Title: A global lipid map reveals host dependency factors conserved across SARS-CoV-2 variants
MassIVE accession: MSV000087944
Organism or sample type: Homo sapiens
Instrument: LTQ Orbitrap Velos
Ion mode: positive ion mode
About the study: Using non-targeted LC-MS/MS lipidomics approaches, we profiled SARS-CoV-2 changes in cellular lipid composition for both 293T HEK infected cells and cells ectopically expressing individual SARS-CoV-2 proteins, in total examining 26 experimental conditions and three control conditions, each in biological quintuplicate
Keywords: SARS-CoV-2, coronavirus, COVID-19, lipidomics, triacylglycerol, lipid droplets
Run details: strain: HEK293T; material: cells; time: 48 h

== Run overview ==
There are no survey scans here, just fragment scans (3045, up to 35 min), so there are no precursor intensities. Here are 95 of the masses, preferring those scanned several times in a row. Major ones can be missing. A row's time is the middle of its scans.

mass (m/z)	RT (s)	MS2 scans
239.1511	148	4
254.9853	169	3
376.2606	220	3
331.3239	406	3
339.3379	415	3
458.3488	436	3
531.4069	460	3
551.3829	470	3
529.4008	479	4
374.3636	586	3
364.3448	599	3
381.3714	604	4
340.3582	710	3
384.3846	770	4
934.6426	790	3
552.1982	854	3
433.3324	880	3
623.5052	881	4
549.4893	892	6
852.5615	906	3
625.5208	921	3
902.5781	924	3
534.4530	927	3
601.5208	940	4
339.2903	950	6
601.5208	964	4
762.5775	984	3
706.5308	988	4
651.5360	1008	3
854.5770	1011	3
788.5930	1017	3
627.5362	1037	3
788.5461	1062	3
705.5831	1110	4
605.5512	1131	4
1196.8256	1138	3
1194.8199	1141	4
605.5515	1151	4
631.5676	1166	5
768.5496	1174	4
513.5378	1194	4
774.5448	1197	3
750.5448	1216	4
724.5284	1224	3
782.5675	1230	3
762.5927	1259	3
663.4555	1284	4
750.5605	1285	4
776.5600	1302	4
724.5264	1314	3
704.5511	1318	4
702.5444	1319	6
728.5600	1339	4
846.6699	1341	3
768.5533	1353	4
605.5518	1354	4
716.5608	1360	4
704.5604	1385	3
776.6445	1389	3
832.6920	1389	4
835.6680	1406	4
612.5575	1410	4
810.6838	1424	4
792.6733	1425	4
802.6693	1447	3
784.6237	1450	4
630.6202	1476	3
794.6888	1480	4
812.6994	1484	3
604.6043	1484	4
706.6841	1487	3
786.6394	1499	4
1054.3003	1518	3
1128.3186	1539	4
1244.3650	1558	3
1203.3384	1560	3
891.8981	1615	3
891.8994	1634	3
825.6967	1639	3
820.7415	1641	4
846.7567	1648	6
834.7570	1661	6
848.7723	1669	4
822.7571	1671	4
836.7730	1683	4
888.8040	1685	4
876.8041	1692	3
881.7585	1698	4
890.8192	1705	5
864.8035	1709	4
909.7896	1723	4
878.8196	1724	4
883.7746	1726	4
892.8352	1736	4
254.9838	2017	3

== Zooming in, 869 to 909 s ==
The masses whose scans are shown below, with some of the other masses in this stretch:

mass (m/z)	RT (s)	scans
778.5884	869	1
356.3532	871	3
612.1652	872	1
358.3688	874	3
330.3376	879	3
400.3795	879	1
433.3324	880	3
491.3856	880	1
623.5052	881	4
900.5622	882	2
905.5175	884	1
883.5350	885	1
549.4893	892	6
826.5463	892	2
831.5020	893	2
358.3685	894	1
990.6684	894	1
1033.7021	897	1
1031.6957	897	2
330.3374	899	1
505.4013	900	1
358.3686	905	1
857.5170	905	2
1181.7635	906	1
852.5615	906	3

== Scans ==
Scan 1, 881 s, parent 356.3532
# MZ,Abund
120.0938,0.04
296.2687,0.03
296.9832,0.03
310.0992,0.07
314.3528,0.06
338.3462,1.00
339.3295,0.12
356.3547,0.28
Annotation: Tentative composition C22H46NO2+.

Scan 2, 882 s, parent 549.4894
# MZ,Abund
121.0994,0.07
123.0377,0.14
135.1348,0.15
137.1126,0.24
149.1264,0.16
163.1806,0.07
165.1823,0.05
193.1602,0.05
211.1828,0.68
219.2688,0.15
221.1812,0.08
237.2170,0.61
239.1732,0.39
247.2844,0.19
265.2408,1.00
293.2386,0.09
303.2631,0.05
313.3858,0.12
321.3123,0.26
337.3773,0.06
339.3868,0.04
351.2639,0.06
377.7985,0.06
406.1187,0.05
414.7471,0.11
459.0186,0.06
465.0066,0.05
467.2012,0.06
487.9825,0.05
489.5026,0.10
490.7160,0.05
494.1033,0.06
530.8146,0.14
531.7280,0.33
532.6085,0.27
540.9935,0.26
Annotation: Ion formula C35H65O4+; adduct and structure open. A better scan would help confirm this. Much of the strong signal is not assigned to this ion.

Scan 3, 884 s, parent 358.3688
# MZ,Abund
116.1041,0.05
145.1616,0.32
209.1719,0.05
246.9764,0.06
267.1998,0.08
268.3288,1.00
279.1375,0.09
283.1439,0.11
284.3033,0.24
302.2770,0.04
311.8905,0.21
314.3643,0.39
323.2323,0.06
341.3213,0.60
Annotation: Tentative composition C22H48NO2+. Much of the strong signal is not assigned to this ion.

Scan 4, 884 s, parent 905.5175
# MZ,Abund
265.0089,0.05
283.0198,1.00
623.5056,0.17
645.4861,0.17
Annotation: Lipid PI 38:6 (C47H79O13P, [M+Na]+); chains and positions are not fixed. Confidence 0.98.
Fragment ions:
- 265.0089 = C6H11NaO8P+
- 283.0198 = C6H13NaO9P+
- 623.5056 = C41H67O4+

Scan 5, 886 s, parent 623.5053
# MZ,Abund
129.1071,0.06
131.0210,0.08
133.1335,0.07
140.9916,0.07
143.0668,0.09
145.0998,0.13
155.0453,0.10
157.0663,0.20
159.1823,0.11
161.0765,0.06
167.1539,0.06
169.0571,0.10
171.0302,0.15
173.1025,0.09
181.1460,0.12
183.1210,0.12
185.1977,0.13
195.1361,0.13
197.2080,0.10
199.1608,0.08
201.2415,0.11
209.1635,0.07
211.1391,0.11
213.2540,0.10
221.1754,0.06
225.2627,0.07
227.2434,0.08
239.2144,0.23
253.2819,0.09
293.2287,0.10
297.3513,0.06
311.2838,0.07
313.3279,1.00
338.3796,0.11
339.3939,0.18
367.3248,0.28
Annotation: Ion formula C41H67O4+; adduct and structure open. A better scan would help confirm this. Much of the strong signal is not assigned to this ion.

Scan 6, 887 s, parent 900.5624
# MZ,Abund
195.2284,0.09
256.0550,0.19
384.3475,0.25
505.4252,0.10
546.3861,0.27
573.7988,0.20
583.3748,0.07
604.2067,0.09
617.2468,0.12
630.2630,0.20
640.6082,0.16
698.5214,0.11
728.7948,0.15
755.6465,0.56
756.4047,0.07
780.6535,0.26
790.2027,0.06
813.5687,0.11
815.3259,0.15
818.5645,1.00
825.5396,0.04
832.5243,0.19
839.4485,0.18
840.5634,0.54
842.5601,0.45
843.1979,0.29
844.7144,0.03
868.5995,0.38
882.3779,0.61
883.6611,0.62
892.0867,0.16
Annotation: Appears at about the same time as scan 4, and together they fit one molecule, C47H79O13P, as [M+Na]+ there and [M+NH4]+ here. The ion is then C47H83NO13P+.

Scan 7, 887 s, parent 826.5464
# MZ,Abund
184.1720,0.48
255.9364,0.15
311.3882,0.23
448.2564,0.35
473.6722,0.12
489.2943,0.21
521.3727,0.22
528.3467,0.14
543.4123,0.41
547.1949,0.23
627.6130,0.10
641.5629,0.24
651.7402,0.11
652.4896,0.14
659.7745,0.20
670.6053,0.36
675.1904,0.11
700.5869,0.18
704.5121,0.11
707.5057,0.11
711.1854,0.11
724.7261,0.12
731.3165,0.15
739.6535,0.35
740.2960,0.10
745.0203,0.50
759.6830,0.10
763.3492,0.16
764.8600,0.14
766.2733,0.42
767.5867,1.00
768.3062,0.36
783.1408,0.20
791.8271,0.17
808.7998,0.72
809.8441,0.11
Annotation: Tentative composition C41H81NO13P+. Another ion of the same compound would help confirm this. Much of the strong signal is not assigned to this ion.

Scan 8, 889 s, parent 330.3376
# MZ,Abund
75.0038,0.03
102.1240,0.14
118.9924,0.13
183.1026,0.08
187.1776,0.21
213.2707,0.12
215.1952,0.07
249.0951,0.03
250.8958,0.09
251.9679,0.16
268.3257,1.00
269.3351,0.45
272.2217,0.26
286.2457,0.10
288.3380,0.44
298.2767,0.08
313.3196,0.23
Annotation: Tentative composition C20H44NO2+. Much of the strong signal is not assigned to this ion.

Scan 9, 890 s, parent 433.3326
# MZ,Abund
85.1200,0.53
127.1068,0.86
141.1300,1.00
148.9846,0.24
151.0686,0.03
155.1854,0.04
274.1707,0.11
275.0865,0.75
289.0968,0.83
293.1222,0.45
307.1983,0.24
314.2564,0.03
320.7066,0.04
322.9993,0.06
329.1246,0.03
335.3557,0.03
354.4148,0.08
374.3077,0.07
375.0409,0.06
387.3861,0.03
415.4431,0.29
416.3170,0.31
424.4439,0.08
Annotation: Tentative composition C27H45O4+. A better scan would help confirm this. Much of the strong signal is not assigned to this ion.

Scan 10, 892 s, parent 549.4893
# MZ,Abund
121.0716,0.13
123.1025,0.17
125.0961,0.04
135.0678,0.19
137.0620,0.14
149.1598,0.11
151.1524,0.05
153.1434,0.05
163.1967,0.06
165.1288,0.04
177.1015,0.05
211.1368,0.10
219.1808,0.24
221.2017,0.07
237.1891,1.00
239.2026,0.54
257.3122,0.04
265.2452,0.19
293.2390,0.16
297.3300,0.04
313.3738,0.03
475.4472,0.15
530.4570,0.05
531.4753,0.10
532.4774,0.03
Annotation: Tentative composition C35H65O4+. A better scan would help confirm this. Much of the strong signal is not assigned to this ion.

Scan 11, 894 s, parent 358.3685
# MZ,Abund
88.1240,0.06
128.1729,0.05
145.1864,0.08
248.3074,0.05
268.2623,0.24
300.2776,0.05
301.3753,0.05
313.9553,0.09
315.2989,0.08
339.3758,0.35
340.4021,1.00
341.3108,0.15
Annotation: Tentative composition C22H48NO2+. Much of the strong signal is not assigned to this ion.

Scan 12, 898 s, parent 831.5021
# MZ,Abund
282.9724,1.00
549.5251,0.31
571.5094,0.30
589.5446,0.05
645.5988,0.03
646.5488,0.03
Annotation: Tentative composition C41H77NaO13P+. A better scan would help confirm this.

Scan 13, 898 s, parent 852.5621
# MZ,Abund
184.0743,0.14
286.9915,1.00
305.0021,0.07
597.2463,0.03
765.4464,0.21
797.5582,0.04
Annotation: Tentative composition C43H83NO13P+. Another ion of the same compound would help confirm this. Confidence 0.72.
Fragment ions:
- 184.0743 = C5H15NO4P+
- 286.9915 = C9H5NO10+•
- 797.5582 = C41H82O12P+ (C2HNO lost)

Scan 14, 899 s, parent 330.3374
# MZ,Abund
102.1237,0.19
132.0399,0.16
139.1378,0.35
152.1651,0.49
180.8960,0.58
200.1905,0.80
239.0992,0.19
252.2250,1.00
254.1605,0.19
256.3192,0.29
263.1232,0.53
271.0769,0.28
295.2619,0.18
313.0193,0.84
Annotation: Tentative composition C20H44NO2+. Much of the strong signal is not assigned to this ion.

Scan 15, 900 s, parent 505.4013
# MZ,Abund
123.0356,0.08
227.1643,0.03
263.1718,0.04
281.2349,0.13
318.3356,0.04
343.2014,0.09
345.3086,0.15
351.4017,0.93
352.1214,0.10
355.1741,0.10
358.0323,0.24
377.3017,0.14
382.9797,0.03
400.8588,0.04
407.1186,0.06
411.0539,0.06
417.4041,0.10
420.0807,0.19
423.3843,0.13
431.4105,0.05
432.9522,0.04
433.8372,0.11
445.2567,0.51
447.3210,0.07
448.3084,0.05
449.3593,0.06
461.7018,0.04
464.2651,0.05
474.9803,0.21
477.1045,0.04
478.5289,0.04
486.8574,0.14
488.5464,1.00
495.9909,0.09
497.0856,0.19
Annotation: Tentative composition C30H53N2O4+. A better scan would help confirm this. Much of the strong signal is not assigned to this ion.

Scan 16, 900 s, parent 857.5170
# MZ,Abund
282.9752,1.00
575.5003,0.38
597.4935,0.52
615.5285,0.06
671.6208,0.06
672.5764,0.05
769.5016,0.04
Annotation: Tentative composition C43H79NaO13P+. A better scan would help confirm this.

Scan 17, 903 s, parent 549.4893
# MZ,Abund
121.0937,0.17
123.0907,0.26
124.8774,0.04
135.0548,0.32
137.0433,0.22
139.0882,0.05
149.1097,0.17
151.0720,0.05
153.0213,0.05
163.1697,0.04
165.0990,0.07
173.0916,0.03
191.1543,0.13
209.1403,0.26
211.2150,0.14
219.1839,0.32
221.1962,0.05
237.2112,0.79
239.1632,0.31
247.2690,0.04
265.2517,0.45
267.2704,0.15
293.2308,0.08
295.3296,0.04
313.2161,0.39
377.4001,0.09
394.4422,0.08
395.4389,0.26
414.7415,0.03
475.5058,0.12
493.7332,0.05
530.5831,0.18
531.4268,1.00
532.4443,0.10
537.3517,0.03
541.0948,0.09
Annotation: Ion formula C35H65O4+; adduct and structure open. A better scan would help confirm this. Much of the strong signal is not assigned to this ion.

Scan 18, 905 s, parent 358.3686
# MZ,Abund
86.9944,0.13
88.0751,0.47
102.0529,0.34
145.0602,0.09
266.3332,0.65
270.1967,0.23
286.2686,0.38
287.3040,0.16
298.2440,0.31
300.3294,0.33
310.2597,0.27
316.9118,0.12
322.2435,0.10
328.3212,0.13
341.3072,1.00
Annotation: Tentative composition C22H48NO2+.

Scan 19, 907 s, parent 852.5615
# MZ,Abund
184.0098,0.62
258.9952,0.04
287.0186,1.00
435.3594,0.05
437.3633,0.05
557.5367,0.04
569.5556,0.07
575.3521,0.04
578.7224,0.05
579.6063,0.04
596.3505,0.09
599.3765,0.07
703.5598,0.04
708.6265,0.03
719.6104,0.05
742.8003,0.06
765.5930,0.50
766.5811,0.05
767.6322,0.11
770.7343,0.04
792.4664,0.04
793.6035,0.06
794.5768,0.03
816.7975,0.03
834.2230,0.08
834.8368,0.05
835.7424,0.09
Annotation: Tentative composition C43H83NO13P+. Another ion of the same compound would help confirm this. Confidence 0.73.
Fragment ions:
- 184.0098 = C3H6NO8+
- 435.3594 = C24H52O4P+
- 437.3633 = C27H49O4+

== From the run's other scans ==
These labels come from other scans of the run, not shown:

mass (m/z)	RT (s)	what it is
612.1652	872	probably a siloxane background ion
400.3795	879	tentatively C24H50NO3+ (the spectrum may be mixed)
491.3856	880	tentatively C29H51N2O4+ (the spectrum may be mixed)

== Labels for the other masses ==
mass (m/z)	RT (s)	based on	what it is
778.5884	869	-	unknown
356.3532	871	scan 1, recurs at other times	tentatively C22H46NO2+ (perhaps background, or a peak's tail)
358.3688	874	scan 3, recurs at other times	tentatively C22H48NO2+ (the spectrum may be mixed) (perhaps background, or a peak's tail)
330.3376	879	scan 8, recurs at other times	tentatively C20H44NO2+ (the spectrum may be mixed) (perhaps background, or a peak's tail)
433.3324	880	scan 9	tentatively C27H45O4+ (the spectrum may be mixed)
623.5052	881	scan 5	probably C41H67O4+ (the spectrum may be mixed)
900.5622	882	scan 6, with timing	probably [M+NH4]+ of the molecule that gives 905.5175 (PI 38:6)
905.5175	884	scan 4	PI 38:6, C47H79O13P [M+Na]+
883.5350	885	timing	probably [M+H]+ of the molecule that gives 905.5175 (PI 38:6)
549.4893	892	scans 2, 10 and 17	probably C35H65O4+ (the spectrum may be mixed)
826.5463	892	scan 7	tentatively C41H81NO13P+ (the spectrum may be mixed)
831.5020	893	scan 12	tentatively C41H77NaO13P+
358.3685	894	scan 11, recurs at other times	tentatively C22H48NO2+ (the spectrum may be mixed) (perhaps background, or a peak's tail)
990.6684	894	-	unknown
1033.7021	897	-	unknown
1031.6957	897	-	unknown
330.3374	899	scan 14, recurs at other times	tentatively C20H44NO2+ (the spectrum may be mixed) (perhaps background, or a peak's tail)
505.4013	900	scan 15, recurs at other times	tentatively C30H53N2O4+ (the spectrum may be mixed) (perhaps background, or a peak's tail)
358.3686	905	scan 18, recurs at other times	tentatively C22H48NO2+ (perhaps background, or a peak's tail)
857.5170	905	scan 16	tentatively C43H79NaO13P+
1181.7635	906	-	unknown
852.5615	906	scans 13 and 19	tentatively C43H83NO13P+

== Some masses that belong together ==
- At 884 s, 3 masses probably come from one molecule, PI 38:6 (C47H79O13P): 905.5175 [M+Na]+, 883.5350 [M+H]+ and 900.5622 [M+NH4]+.